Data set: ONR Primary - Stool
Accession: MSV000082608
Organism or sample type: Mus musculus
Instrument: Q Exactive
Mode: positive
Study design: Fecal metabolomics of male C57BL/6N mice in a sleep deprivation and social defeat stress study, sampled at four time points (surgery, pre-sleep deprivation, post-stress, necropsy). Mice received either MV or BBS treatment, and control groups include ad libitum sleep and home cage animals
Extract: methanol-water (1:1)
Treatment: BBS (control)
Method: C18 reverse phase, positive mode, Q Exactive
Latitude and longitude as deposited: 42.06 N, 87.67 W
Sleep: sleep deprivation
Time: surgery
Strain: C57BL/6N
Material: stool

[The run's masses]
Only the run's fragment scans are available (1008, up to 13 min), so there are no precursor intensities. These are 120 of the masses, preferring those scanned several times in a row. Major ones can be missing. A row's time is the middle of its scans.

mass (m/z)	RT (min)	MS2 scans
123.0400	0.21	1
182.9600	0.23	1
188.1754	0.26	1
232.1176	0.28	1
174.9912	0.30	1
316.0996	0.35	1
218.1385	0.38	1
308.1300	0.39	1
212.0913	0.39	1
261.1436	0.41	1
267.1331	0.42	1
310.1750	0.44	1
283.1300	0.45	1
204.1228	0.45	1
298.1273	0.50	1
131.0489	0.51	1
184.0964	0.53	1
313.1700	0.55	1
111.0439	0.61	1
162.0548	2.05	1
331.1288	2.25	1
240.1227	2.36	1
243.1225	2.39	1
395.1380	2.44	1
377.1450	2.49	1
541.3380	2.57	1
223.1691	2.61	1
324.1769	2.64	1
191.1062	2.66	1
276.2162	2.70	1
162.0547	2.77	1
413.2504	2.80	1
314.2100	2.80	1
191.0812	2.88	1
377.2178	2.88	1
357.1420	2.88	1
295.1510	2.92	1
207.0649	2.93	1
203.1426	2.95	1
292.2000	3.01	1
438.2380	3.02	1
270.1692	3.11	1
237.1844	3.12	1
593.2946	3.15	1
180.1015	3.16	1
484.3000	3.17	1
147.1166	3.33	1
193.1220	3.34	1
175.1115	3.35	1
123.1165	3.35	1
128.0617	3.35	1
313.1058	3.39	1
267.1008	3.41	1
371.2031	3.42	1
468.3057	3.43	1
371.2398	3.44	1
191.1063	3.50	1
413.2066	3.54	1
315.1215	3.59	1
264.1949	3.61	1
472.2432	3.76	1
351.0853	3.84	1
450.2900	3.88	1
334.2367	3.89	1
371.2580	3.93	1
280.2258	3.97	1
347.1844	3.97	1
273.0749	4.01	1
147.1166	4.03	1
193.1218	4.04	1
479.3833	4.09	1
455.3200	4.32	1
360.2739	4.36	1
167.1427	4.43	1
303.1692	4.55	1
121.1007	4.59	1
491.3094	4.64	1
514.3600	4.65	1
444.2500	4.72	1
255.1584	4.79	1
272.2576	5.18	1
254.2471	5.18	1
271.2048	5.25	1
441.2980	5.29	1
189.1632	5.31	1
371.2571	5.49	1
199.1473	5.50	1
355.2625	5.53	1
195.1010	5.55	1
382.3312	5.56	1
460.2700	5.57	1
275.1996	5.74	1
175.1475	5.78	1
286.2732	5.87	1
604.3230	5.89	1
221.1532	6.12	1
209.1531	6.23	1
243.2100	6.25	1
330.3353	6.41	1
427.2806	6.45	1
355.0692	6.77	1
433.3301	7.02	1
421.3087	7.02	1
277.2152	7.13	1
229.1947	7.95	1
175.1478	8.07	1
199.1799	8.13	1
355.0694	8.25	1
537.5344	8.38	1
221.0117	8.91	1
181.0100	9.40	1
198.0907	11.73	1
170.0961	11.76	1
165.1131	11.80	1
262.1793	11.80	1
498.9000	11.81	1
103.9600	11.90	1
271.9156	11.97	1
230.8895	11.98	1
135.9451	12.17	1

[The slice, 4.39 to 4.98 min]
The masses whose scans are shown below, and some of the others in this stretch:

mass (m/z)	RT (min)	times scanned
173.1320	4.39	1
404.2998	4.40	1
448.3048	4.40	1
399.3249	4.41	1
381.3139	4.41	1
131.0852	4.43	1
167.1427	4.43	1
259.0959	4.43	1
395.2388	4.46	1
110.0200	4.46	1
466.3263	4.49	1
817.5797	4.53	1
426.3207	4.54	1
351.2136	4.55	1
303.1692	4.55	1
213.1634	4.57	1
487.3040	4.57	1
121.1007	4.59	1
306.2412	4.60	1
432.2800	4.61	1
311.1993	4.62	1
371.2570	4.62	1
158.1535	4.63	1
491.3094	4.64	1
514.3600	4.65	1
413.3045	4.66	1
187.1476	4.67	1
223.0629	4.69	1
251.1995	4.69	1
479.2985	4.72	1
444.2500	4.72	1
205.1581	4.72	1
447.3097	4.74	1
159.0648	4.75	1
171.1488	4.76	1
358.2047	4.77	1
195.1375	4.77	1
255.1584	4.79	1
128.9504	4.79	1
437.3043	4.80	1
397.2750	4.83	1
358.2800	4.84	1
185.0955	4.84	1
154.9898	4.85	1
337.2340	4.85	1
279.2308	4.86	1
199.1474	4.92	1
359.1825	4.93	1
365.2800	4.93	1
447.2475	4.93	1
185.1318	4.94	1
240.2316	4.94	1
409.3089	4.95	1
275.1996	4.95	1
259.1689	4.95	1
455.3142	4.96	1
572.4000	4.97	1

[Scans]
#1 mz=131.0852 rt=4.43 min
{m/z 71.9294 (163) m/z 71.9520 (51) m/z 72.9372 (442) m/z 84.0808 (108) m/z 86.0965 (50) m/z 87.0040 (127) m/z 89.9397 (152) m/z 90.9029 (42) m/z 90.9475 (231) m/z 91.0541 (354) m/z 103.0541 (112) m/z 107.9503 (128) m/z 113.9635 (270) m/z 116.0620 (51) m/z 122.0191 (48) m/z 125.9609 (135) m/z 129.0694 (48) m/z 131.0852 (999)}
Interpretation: Losses from the precursor: C2H4 to 103.0541. Fragments with one fitting formula: 129.0694 C10H9+, 103.0541 C8H7+, 91.0541 C7H7+. Possible markers: 91.0541 (benzyl or tropylium). No confident formula. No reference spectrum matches.

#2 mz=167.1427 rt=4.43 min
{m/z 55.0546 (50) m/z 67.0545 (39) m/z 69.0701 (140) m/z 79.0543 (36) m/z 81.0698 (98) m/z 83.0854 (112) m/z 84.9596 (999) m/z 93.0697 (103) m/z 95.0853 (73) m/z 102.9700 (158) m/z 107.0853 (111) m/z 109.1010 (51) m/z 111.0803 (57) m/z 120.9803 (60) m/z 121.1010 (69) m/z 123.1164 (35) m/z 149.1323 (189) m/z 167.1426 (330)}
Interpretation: Losses from the precursor: H2O to 149.1323. Composition C11H19O+; not identified further. Much of the strong signal is not assigned to this ion.

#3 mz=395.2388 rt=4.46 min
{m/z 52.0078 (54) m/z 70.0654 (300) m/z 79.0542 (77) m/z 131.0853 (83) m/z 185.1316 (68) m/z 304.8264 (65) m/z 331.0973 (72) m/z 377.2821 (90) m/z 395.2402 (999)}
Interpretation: Fragments with one fitting formula: 131.0853 C10H11+, 79.0542 C6H7+, 70.0654 C4H8N+. Possible markers: 70.0654 (proline immonium). No confident formula. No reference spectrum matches.

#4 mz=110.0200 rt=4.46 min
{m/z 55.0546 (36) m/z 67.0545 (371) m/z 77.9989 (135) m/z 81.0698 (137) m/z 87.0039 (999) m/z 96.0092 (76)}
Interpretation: No confident formula. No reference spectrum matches.

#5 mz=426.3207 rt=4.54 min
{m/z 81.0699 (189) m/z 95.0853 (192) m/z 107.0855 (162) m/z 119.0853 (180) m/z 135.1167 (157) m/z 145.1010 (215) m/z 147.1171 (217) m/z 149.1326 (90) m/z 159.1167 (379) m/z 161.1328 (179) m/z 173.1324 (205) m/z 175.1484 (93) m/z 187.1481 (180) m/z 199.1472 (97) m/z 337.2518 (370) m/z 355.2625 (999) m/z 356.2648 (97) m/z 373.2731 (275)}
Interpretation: Likely Muricholic acid, CC(CCC(=O)O)C1CCC2C3C(O)C(O)C4CC(O)CCC4(C)C3CCC12C (C24H40O5, [M+NH4]+).
Chance of each structure for C24H40O5 [M+NH4]+: Muricholic acid, CC(CCC(=O)O)C1CCC2C3C(O)C(O)C4CC(O)CCC4(C)C3CCC12C 71%; CC(CCC(=O)O)C1CCC2C3C(O)CC4CC(O)CCC4(C)C3C(O)CC12C 5%; none of these 24%

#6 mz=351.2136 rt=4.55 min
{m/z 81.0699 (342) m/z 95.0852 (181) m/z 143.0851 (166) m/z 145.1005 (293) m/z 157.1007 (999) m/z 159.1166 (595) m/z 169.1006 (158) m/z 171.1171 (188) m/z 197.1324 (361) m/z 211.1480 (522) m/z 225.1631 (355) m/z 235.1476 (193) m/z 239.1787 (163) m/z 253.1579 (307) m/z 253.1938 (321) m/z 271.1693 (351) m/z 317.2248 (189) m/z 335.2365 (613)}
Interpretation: Best ion formula, uncertain: C20H31O5+.

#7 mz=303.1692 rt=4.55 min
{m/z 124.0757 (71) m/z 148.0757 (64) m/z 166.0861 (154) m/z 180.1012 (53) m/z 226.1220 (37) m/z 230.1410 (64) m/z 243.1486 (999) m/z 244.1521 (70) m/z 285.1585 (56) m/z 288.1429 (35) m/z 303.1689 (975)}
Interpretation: Losses from the precursor: C2H4O2 to 243.1486. Assigned product ions: 285.1585 C17H21N2O2+, 243.1486 C15H19N2O+, 180.1012 C10H14NO2+, 166.0861 C9H12NO2+, 148.0757 C9H10NO+, 124.0757 C7H10NO+. Tentatively CCC1=C(C)C(=O)NC1=Cc1[nH]c(C)c(CCC(=O)O)c1C or a related isomer (C17H22N2O3, [M+H]+).
Chance of each structure for C17H22N2O3 [M+H]+: CCC1=C(C)C(=O)NC1=Cc1[nH]c(C)c(CCC(=O)O)c1C 29%; CCC1=C(CC)C(=Cc2[nH]cc(CCC(=O)O)c2C)NC1=O 5%; CCC1=C(C)C(=O)NC1=Cc1cc(C)c(CCCC(=O)O)[nH]1 4%; none of these 62%

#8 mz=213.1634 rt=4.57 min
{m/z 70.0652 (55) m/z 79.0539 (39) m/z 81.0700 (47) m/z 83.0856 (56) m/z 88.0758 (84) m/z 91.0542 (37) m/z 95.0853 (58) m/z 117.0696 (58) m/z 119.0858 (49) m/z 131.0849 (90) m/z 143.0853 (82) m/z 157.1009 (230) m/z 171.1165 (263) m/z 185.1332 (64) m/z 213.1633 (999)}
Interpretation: Losses from the precursor: C2H4 to 185.1332, C3H6 to 171.1165, C4H8 to 157.1009. Fragments with one fitting formula: 171.1165 C13H15+, 157.1009 C12H13+, 143.0853 C11H11+, 131.0849 C10H11+, 95.0853 C7H11+. No confident formula. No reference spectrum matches.

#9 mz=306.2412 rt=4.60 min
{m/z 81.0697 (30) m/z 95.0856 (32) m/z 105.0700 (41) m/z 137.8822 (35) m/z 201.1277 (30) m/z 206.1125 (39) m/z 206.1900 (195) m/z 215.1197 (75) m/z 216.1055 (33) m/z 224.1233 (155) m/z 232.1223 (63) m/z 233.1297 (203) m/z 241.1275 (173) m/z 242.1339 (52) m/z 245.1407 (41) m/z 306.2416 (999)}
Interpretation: Composition C19H32NO2+; not identified further. This scan alone may not settle the call.

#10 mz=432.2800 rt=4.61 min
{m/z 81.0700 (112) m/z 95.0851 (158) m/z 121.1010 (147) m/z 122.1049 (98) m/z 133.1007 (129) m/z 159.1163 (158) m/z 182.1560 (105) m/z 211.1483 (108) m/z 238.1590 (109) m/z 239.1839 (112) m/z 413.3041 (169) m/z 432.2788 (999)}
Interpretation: Best ion formula, uncertain: C24H40NaO5+. The selected precursor is its M+1 isotope peak.

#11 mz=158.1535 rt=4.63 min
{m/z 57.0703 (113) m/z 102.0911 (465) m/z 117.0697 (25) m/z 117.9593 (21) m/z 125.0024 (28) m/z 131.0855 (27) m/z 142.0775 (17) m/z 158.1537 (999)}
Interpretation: Losses from the precursor: C4H8 to 102.0911. Likely formula C9H19NO ([M+H]+, ion C9H20NO+). This scan alone may not settle the call.

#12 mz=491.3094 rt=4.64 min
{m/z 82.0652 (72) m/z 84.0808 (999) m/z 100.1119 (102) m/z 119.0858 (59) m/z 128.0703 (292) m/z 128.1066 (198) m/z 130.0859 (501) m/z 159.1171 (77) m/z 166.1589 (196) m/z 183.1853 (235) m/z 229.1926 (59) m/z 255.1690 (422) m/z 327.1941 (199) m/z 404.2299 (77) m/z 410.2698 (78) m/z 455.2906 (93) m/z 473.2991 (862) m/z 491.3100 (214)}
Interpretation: Losses from the precursor: H2O to 473.2991. Assigned ions: 473.2991 C27H41N2O5+, 255.1690 C13H23N2O3+, 130.0859 C6H12NO2+, 84.0808 C5H10N+. Best ion formula, uncertain: C27H43N2O6+.

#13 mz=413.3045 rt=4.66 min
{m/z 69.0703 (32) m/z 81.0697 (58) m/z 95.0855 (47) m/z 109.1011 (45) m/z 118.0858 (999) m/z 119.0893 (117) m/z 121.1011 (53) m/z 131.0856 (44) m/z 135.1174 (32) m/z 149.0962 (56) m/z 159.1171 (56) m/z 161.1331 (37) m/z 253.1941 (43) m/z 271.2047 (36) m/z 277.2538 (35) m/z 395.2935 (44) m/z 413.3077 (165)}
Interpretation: Composition C27H41O3+; not identified further. This scan alone may not settle the call. Much of the strong signal is not assigned to this ion.

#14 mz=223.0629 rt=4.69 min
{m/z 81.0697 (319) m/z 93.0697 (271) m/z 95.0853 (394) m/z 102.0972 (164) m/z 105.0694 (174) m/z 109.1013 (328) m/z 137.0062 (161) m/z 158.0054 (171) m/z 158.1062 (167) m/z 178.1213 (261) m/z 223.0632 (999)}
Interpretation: Likely inorganic or metal-containing ion. This scan alone may not settle the call.

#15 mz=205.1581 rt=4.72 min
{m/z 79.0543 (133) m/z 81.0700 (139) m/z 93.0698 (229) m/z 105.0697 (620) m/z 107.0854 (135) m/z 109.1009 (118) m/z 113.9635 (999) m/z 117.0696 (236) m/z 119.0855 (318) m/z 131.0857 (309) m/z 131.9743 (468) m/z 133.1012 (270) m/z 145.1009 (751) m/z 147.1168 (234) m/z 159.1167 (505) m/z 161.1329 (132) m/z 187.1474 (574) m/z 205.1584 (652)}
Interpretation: Losses from the precursor: H2O to 187.1474, C2H6O to 159.1167. Composition C14H21O+; not identified further.

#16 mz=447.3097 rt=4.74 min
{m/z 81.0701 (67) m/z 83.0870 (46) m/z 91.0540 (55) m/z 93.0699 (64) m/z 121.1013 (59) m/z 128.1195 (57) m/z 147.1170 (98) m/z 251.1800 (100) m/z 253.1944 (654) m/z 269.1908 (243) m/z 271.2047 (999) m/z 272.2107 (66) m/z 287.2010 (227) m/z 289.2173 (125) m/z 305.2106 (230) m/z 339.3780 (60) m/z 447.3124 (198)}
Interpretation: Likely formula C27H42O5 ([M+H]+, ion C27H43O5+).

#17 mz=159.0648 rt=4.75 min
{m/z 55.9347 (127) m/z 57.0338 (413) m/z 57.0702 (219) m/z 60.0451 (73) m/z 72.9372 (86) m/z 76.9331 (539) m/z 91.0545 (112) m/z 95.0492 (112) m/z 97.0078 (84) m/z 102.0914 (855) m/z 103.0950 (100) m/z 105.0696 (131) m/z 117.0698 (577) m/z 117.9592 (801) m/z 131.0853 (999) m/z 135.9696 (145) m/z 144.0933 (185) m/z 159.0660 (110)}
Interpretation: Likely inorganic or metal-containing ion. This scan alone may not settle the call.

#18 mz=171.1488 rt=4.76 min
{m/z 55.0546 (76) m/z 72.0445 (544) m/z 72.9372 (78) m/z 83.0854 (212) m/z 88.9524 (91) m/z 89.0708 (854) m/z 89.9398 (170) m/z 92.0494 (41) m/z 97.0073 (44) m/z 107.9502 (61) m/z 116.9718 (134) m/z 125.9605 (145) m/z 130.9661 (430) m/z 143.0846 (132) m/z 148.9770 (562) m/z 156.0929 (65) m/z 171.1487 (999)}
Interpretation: Fragment formulas: 92.0494 C6H6N+, 89.0708 C3H9N2O+, 83.0854 C6H11+, 72.0445 C3H6NO+, 55.0546 C4H7+. [M+H]+ of C9H18N2O; best candidate, uncertain: 3-Cyclohexyl-1,1-dimethylurea, CN(C)C(=O)NC1CCCCC1.

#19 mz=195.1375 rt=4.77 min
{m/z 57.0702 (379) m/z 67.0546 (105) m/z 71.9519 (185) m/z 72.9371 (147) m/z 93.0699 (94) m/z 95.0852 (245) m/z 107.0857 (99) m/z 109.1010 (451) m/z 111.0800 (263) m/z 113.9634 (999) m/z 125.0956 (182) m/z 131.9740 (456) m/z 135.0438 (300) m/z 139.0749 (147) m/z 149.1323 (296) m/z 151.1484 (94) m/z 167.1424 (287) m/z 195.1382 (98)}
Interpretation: Losses from the precursor: CO to 167.1424, CH2O2 to 149.1323, C4H8 to 139.0749. Likely formula C12H18O2 ([M+H]+, ion C12H19O2+).

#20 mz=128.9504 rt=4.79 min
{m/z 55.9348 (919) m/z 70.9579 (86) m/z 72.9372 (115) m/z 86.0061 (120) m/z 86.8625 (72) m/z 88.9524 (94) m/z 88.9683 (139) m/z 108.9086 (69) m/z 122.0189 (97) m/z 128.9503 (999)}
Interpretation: Likely inorganic or metal-containing ion.

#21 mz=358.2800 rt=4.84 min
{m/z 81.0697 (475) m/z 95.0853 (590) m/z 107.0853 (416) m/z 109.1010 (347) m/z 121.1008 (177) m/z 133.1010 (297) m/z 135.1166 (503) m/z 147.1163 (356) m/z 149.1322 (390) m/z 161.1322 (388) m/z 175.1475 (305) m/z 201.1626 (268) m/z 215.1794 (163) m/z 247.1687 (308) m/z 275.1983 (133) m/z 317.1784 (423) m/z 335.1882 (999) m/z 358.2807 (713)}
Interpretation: Fragments with one fitting formula: 149.1322 C11H17+, 135.1166 C10H15+, 107.0853 C8H11+, 95.0853 C7H11+, 81.0697 C6H9+. No confident formula. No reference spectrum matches.

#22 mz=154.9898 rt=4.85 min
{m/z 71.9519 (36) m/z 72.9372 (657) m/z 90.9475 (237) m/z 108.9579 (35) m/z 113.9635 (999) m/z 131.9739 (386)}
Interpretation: Likely inorganic or metal-containing ion.

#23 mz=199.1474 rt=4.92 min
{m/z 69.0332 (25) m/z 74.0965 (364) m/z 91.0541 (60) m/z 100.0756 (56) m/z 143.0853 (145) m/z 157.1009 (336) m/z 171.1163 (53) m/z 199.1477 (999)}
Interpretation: Losses from the precursor: C2H4 to 171.1163, C3H6 to 157.1009, C4H8 to 143.0853. Best ion formula, uncertain: C15H19+.

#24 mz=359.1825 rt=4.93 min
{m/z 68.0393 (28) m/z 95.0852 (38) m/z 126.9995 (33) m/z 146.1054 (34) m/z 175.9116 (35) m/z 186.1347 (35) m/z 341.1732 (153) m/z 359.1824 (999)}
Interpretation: Losses from the precursor: H2O to 341.1732. Peaks explained: 341.1732 C19H26NaO4+, 126.9995 C3H4NaO4+, 95.0852 C7H11+. Best ion formula, uncertain: C19H28NaO5+.

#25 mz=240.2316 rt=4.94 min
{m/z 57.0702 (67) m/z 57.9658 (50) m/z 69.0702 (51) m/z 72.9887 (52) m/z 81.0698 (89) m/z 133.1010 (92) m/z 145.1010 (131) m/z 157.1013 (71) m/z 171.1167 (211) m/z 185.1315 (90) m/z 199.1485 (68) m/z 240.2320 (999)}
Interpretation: Best ion formula, uncertain: C15H30NO+. This scan alone may not settle the call.

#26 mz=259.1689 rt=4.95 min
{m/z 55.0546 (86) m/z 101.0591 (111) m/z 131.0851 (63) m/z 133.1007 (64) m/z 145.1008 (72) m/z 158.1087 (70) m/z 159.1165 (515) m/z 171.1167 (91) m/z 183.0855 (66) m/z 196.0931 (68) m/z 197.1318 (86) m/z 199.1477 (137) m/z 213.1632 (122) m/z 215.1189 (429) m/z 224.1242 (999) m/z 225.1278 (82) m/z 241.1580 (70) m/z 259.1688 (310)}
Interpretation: Losses from the precursor: CH2O2 to 213.1632, C2H4O2 to 199.1477. Assigned product ions: 213.1632 C16H21+, 199.1477 C15H19+, 197.1318 C15H17+, 171.1167 C13H15+, 159.1165 C12H15+, 101.0591 C5H9O2+. Composition C17H23O2+; not identified further. Much of the strong signal is not assigned to this ion.

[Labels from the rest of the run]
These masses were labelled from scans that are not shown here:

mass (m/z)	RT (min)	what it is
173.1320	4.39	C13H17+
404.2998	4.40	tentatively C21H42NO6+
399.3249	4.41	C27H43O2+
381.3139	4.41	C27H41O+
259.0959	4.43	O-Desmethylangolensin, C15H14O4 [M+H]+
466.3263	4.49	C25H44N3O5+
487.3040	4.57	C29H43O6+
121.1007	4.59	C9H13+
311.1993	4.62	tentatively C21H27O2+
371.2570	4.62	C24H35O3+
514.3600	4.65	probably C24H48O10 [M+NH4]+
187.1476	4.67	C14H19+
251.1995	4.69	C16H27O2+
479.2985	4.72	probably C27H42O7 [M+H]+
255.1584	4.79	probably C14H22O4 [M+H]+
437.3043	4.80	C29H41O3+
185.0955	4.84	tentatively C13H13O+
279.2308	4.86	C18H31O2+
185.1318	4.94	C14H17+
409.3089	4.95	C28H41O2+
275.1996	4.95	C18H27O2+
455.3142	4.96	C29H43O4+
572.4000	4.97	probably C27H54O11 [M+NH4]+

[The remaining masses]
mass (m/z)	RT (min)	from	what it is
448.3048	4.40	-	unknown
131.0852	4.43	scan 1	unknown
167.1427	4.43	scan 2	probably C11H19O+ (the spectrum may be mixed)
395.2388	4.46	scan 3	unknown
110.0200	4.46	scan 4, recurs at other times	unknown (perhaps background, or a peak's tail)
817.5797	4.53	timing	probably [2M+H]+ of the molecule that gives 426.3207 (likely Muricholic acid)
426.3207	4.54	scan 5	likely Muricholic acid, C24H40O5 [M+NH4]+
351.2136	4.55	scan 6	tentatively C20H31O5+
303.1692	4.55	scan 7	tentatively CCC1=C(C)C(=O)NC1=Cc1[nH]c(C)c(CCC(=O)O)c1C or an isomer, C17H22N2O3 [M+H]+
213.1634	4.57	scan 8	unknown
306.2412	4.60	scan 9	probably C19H32NO2+
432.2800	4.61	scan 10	perhaps an isotope peak of C24H40NaO5+
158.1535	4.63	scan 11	probably C9H19NO [M+H]+
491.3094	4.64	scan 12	tentatively C27H43N2O6+
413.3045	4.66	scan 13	probably C27H41O3+ (the spectrum may be mixed)
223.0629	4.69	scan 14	probably an inorganic or metal-containing ion
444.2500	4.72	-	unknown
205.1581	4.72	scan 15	C14H21O+
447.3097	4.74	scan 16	probably C27H42O5 [M+H]+
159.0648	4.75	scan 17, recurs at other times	probably an inorganic or metal-containing ion (perhaps background, or a peak's tail)
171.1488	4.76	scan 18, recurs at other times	tentatively 3-Cyclohexyl-1,1-dimethylurea, C9H18N2O [M+H]+ (perhaps background, or a peak's tail)
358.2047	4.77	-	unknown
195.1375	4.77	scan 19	probably C12H18O2 [M+H]+
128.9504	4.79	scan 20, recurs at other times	probably an inorganic or metal-containing ion (perhaps background, or a peak's tail)
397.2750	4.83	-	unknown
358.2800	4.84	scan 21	unknown
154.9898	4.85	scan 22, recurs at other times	probably an inorganic or metal-containing ion (perhaps background, or a peak's tail)
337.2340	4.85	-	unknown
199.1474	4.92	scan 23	tentatively C15H19+
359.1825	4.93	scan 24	tentatively C19H28NaO5+
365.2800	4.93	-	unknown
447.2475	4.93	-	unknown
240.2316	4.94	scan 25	tentatively C15H30NO+
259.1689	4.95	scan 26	probably C17H23O2+ (the spectrum may be mixed)

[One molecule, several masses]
- At 4.54 min, 2 masses probably come from one molecule, likely Muricholic acid (C24H40O5): 426.3207 [M+NH4]+ and 817.5797 [2M+H]+.